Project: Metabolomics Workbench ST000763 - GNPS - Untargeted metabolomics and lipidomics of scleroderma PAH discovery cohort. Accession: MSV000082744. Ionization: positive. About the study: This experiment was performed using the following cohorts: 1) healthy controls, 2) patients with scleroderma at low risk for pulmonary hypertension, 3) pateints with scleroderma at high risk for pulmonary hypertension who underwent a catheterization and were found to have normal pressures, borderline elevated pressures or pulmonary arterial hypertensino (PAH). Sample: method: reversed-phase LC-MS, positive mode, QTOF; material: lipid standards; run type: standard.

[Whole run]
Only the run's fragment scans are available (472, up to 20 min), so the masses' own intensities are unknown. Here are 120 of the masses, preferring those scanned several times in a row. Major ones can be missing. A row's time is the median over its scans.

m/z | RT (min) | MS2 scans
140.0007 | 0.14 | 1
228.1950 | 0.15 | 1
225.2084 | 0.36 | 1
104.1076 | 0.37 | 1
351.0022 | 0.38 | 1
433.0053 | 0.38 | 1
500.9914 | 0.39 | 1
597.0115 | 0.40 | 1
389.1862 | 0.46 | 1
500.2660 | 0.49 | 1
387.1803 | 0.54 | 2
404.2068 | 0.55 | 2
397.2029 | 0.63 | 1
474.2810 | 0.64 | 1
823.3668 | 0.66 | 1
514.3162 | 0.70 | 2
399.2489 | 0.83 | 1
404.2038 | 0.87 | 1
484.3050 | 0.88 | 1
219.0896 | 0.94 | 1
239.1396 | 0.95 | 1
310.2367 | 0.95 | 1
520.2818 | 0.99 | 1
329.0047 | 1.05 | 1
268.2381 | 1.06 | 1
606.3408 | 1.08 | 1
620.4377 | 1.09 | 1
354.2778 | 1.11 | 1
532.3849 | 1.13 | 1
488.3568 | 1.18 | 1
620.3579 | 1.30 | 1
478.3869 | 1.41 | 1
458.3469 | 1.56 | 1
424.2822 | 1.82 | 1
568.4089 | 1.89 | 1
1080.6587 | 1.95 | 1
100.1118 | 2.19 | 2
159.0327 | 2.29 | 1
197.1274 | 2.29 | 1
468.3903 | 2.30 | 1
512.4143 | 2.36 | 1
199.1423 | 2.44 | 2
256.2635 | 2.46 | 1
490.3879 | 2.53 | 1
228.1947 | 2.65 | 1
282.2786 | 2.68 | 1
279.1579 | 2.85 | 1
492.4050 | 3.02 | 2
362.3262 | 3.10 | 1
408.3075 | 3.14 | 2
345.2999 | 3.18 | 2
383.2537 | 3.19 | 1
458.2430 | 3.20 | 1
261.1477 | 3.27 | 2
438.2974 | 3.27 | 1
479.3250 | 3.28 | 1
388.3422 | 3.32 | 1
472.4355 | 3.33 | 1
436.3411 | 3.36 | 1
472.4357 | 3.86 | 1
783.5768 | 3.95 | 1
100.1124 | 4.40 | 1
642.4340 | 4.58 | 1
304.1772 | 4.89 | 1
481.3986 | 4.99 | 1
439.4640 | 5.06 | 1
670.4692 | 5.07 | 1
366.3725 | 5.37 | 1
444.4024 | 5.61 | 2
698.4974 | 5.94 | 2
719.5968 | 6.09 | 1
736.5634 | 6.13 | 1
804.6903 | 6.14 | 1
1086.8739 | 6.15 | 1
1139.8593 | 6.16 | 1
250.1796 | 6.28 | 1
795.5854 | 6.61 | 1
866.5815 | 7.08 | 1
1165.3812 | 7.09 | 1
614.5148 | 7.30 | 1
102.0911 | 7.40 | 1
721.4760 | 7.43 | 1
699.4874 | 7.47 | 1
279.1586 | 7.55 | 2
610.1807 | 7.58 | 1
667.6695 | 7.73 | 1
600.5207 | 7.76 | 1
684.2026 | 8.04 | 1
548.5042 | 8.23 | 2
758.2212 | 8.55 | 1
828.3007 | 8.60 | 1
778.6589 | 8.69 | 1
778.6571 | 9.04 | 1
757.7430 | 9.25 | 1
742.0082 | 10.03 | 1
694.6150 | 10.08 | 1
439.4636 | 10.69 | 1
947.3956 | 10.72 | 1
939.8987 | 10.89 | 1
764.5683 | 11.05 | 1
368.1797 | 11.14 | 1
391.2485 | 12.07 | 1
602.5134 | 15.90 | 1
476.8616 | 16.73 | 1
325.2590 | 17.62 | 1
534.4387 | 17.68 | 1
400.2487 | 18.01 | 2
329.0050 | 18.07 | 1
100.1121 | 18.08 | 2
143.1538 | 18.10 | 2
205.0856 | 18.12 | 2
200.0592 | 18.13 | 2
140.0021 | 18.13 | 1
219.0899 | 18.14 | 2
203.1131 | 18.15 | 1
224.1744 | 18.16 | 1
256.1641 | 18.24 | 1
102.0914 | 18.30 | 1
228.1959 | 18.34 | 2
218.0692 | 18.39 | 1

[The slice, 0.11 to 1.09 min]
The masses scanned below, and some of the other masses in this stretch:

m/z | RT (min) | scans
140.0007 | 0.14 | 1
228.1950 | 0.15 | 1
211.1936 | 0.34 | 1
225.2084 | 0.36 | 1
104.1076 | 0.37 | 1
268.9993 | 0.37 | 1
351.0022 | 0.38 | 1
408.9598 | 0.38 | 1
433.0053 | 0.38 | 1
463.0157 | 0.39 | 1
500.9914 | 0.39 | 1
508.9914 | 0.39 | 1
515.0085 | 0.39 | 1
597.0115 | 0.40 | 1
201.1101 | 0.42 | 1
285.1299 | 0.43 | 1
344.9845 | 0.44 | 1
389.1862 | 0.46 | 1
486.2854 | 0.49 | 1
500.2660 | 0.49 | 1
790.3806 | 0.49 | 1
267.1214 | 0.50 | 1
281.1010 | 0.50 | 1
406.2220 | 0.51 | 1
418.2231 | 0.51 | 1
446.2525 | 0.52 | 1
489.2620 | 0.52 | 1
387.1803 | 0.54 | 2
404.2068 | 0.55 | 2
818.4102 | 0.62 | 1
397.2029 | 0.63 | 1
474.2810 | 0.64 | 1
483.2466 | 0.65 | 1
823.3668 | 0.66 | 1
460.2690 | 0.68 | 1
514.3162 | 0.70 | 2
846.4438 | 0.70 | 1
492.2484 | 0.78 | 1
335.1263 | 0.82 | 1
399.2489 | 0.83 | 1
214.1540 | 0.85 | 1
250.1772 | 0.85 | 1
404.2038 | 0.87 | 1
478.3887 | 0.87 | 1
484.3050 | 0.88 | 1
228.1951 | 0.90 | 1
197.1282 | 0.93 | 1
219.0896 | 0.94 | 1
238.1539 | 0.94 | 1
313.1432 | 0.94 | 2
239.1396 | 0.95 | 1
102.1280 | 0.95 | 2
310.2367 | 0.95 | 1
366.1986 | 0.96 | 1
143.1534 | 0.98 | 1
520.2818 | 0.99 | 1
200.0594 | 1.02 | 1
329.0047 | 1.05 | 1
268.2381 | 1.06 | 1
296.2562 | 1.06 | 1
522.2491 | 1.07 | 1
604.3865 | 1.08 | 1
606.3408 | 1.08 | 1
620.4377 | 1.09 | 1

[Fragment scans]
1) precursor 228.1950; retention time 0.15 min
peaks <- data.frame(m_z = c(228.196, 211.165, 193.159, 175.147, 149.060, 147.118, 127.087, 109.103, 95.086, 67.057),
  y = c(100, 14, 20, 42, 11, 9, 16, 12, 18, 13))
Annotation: Losses from the precursor: H2O + NH3 to 193.159. By mass alone: 95.086 C7H11+. No formula scored well. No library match.

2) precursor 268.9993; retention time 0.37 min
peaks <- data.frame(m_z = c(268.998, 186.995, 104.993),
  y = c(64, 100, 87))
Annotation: Reads as salt cluster ion (C6H9O6Na4+). Estimated probability 0.97.

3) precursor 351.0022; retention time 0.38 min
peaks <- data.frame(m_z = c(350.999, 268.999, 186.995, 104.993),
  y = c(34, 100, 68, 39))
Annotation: Reads as salt cluster ion (C8H12O8Na5+). Estimated probability 0.88.

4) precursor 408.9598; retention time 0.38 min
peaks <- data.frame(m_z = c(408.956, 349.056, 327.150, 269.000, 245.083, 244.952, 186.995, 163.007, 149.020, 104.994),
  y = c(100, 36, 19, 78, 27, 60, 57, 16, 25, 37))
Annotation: Reads as inorganic or metal-containing ion. A better scan would help confirm this. Estimated probability 0.75.

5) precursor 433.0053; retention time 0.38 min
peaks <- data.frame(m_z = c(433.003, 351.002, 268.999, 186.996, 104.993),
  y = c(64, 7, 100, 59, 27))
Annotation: Reads as salt cluster ion (C10H15O10Na6+). Estimated probability 0.83.

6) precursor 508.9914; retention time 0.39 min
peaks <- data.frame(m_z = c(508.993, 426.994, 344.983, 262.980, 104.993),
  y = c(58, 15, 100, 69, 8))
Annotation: Reads as inorganic or metal-containing ion. Estimated probability 0.80.

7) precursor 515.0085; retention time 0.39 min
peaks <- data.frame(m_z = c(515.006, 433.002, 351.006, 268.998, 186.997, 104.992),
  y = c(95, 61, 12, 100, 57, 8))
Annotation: Reads as salt cluster ion (C12H18O12Na7+). Estimated probability 0.92.

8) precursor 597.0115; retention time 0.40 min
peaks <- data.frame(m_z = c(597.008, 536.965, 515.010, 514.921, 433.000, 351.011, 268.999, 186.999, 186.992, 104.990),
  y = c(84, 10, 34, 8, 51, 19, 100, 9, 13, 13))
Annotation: Reads as salt cluster ion (C14H21O14Na8+). Estimated probability 0.87.

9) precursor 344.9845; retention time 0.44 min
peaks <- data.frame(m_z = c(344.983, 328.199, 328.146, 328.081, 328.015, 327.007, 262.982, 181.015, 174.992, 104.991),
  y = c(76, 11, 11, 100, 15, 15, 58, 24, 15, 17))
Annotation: No formula scored well. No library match.

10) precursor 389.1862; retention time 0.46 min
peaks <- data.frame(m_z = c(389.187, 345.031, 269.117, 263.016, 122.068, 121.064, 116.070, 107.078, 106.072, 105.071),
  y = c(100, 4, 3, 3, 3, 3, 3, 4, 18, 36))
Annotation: Tentative composition C22H27O6+. The selected precursor is its M+2 isotope peak. Estimated probability 0.75.

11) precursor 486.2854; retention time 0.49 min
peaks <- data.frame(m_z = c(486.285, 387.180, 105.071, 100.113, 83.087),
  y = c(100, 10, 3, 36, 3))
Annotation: By mass alone: 105.071 C8H9+, 100.113 C6H14N+. Tentative formulas, best first: C28H40NO6+ 0.39. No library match.

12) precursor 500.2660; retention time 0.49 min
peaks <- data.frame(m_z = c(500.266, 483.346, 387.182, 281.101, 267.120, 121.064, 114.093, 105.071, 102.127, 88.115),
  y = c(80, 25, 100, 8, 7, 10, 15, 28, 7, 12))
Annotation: By mass alone: 114.093 C6H12NO+, 105.071 C8H9+, 102.127 C6H16N+. No formula scored well. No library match.

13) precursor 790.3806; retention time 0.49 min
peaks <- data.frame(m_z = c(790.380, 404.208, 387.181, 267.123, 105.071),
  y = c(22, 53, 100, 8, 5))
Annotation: Likely formula C22H26O6 ([2M+NH4]+, ion C44H56NO12+). This ion alone may not settle the call. Estimated probability 0.77.
Fragment ions: 790.380 C44H56NO12+ precursor | 404.208 C22H30NO6+ | 387.181 C22H27O6+ | 267.123 C14H19O5+ | 105.071 C8H9+

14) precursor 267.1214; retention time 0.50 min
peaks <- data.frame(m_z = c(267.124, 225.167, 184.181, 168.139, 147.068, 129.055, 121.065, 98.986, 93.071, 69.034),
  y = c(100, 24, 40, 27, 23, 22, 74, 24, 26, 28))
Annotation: Tentative composition C14H19O5+.

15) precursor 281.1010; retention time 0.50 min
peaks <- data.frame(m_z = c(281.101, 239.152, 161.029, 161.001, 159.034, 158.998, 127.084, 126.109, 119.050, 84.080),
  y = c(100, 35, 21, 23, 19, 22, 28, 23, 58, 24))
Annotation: Losses from the precursor: C6H10O5 to 119.050. By mass alone: 84.080 C5H10N+. No formula scored well. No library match.

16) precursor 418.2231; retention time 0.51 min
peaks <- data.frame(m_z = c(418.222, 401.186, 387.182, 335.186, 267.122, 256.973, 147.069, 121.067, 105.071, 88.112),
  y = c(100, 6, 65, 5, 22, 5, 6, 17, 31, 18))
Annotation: Tentative composition C23H32NO6+. This spectrum alone may not be enough to confirm it. Estimated probability 0.71.
Fragment ions: 418.222 C23H32NO6+ precursor | 387.182 C22H27O6+ loss of CH5N | 335.186 C19H27O5+ loss of C4H5NO | 267.122 C14H19O5+ loss of C9H13NO | 105.071 C8H9+

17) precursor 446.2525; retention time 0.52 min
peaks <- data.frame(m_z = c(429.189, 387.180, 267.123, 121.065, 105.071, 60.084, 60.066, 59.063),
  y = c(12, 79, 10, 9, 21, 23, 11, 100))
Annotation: Losses from the precursor: C3H9N to 387.180. By mass alone: 105.071 C8H9+. No formula scored well. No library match.

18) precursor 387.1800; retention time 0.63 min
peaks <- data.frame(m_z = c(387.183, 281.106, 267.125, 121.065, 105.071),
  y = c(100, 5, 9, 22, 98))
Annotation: Comes out with scan 13, and together they fit one molecule, C22H26O6, as [2M+NH4]+ there and [M+H]+ here. The ion is then C22H27O6+.
Ranked candidates for C22H26O6 [M+H]+: 51% Cc1ccc(C2OC3COC(c4ccc(C)cc4)OC3C(C(O)CO)O2)cc1 | 5% Cc1ccc(C2OCC(C3OC(c4ccc(C)cc4)OC3C(O)CO)O2)cc1 | 4% Cc1ccc(C2OCC(C(O)C(O)C3COC(c4ccc(C)cc4)O3)O2)cc1 | 40% other
Fragment ions: 387.183 C22H27O6+ precursor | 121.065 C8H9O+ | 105.071 C8H9+

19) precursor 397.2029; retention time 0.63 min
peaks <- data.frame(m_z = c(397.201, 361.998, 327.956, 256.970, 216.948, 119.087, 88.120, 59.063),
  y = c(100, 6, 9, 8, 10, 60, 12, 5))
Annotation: Tentative composition C24H29O5+. A better scan would help confirm this.

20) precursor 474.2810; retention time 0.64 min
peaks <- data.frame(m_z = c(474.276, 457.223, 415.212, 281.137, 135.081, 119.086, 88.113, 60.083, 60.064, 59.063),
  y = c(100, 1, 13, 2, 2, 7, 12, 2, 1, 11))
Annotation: By mass alone: 135.081 C9H11O+, 119.086 C9H11+, 88.113 C5H14N+. No formula scored well. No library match.

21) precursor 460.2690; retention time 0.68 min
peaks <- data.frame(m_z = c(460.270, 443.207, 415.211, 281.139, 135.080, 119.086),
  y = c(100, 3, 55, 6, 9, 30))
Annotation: Tentative composition C26H38NO6+. Estimated probability 0.59.
Fragment ions: 460.270 C26H38NO6+ precursor | 415.211 C24H31O6+ loss of C2H7N | 281.139 C15H21O5+ loss of C11H17NO | 135.080 C9H11O+ | 119.086 C9H11+

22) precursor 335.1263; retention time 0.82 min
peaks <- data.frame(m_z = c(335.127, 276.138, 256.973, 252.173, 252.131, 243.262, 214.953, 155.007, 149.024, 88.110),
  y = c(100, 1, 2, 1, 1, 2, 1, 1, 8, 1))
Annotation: Tentative composition C19H20NaO4+. This ion alone may not settle the call.

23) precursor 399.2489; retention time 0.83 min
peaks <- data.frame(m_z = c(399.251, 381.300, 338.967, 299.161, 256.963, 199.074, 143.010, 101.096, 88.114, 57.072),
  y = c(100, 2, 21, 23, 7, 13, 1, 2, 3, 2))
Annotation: [M+H]+ of C18H39O7P; best candidate, uncertain: Tri(butoxyethyl)phosphate, CCCCOCCOP(=O)(OCCOCCCC)OCCOCCCC. Estimated probability 0.54.
Ranked candidates for C18H39O7P [M+H]+: 54% Tri(butoxyethyl)phosphate, CCCCOCCOP(=O)(OCCOCCCC)OCCOCCCC | 46% other
Fragment ions: 399.251 C18H40O7P+ precursor | 299.161 C12H28O6P+ loss of C6H12O | 199.074 C6H16O5P+ | 143.010 C2H8O5P+ | 101.096 C6H13O+

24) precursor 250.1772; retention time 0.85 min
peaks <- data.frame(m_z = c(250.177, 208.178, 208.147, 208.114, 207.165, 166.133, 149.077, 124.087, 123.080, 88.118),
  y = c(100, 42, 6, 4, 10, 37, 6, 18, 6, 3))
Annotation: Composition C13H25NNaO2+; not identified further. This ion alone may not settle the call.

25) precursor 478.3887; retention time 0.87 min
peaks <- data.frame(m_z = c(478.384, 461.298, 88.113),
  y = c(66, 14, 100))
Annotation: By mass alone: 88.113 C5H14N+. Tentative formulas, best first: C29H52NO4+ 0.58. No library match.

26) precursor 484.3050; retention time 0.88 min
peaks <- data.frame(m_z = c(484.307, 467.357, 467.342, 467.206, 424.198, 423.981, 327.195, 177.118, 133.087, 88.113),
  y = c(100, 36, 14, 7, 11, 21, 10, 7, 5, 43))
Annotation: By mass alone: 133.087 C6H13O3+, 88.113 C5H14N+. No formula scored well. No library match.

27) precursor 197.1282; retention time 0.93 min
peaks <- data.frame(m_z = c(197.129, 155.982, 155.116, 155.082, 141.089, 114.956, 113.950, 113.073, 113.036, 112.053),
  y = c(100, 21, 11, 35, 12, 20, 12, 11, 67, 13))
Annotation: Tentative composition C10H17N2O2+. This ion alone may not settle the call.

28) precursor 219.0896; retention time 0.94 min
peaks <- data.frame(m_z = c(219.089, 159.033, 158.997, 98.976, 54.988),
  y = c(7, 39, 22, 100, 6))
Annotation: Reads as metal adduct ion. Estimated probability 0.71.

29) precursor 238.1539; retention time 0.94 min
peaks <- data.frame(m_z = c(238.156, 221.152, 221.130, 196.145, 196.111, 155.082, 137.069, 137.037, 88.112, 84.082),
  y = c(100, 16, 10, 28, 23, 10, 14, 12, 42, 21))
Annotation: Tentative composition C12H20N3O2+. A better scan would help confirm this. Estimated probability 0.65.
Fragment ions: 238.156 C12H20N3O2+ precursor | 221.152 C12H19N3O+• | 221.130 C12H17N2O2+ loss of NH3 | 196.145 C10H18N3O+ loss of C2H2O | 155.082 C7H11N2O2+ loss of C5H9N | 88.112 C5H14N+ loss of C7H6N2O2

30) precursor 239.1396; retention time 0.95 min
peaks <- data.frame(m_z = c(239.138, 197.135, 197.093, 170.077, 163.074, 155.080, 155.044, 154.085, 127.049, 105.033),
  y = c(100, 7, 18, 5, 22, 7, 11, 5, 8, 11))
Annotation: Losses from the precursor: C3H6 to 197.093. No formula scored well. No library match.

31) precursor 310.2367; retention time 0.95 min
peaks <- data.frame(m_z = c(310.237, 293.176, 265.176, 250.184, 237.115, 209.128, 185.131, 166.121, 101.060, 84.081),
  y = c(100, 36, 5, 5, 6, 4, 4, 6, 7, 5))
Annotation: Tentative composition C16H33NNaO3+. This ion alone may not settle the call.

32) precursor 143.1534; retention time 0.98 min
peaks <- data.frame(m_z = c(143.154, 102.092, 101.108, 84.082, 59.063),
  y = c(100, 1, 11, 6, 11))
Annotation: Likely formula C8H18N2 ([M+H]+, ion C8H19N2+). Estimated probability 0.87. Likely class: Organonitrogen compounds.
Ranked candidates for C8H18N2 [M+H]+: 6% N,N'-di(propan-2-yl)ethene-1,2-diamine, CC(C)NC=CNC(C)C | 6% N,N'-di(propan-2-yl)ethanimidamide, CC(=NC(C)C)NC(C)C | 88% other
Fragment ions: 143.154 C8H19N2+ precursor | 101.108 C5H13N2+ loss of C3H6 | 84.082 C5H10N+ loss of C3H9N

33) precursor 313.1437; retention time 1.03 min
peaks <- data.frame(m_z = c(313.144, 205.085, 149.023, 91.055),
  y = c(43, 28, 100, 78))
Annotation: Likely Benzyl butyl phthalate, CCCCOC(=O)c1ccccc1C(=O)OCc1ccccc1 or a close isomer (C19H20O4, [M+H]+). Estimated probability 0.81. Likely class: Benzene and substituted derivatives.
Ranked candidates for C19H20O4 [M+H]+: 45% Benzyl butyl phthalate, CCCCOC(=O)c1ccccc1C(=O)OCc1ccccc1 | 55% other
Fragment ions: 313.144 C19H21O4+ precursor | 205.085 C12H13O3+ loss of C7H8O | 149.023 C8H5O3+ loss of C11H16O | 91.055 C7H7+

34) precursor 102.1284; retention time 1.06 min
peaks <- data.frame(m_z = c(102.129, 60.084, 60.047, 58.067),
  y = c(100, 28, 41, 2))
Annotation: Tentative composition C6H16N+.

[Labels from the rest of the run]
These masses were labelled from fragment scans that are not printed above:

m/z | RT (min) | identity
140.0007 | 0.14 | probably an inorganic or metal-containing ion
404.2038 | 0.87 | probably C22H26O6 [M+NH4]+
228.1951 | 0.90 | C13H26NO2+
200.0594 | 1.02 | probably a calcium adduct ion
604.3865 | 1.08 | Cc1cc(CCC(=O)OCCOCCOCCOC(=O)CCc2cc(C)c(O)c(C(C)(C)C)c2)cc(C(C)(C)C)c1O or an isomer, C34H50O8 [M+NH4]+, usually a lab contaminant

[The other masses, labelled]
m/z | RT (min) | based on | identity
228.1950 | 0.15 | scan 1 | no label
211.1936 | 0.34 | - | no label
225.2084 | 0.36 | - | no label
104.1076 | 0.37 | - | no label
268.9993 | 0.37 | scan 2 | probably a salt cluster ion
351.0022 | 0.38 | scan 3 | probably a salt cluster ion
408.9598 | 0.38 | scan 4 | probably an inorganic or metal-containing ion
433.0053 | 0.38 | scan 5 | probably a salt cluster ion
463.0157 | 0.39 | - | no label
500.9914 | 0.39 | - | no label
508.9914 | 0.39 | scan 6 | probably an inorganic or metal-containing ion
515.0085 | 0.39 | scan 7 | probably a salt cluster ion
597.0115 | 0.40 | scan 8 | probably a salt cluster ion
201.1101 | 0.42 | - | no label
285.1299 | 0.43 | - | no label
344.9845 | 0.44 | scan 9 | no label
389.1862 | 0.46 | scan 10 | perhaps an isotope peak of C22H27O6+
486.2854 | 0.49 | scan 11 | no label
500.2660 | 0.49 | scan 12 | no label
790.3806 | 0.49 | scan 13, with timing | probably [2M+NH4]+ of the molecule that gives 387.1803 (C22H26O6)
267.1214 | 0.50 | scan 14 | tentatively C14H19O5+
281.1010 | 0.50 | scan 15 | no label
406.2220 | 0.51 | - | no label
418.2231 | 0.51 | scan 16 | tentatively C23H32NO6+
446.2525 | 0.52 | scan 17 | no label
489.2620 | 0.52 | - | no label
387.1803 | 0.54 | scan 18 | probably C22H26O6 [M+H]+
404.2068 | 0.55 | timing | probably [M+NH4]+ of the molecule that gives 387.1803 (C22H26O6)
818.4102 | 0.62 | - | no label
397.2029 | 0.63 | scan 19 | tentatively C24H29O5+
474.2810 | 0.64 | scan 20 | no label
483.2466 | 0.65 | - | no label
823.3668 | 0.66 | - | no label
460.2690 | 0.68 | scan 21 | tentatively C26H38NO6+
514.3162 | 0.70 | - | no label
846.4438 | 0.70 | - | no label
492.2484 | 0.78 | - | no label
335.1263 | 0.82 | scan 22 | tentatively C19H20NaO4+
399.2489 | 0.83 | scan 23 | tentatively Tri(butoxyethyl)phosphate, C18H39O7P [M+H]+, usually a lab contaminant
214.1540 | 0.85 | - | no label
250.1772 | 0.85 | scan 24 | probably C13H25NNaO2+
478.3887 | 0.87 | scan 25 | no label
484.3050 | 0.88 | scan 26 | no label
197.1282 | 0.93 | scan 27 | tentatively C10H17N2O2+
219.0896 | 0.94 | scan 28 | probably a metal adduct ion
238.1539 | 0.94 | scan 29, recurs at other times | tentatively C12H20N3O2+ (perhaps background, or a peak's tail)
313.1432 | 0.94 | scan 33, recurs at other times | likely Benzyl butyl phthalate or an isomer, C19H20O4 [M+H]+, usually a lab contaminant (perhaps background, or a peak's tail)
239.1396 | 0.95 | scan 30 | no label
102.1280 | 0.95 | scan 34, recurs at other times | tentatively C6H16N+ (perhaps background, or a peak's tail)
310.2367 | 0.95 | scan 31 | tentatively C16H33NNaO3+
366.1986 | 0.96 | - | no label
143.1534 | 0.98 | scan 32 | probably C8H18N2 [M+H]+
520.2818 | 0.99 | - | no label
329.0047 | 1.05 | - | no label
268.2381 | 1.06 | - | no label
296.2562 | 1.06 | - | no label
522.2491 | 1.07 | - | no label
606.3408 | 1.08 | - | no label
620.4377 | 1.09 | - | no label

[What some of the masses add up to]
- At 0.54 min, 3 masses probably come from one molecule, C22H26O6: 387.1803 [M+H]+, 404.2068 [M+NH4]+ and 790.3806 [2M+NH4]+.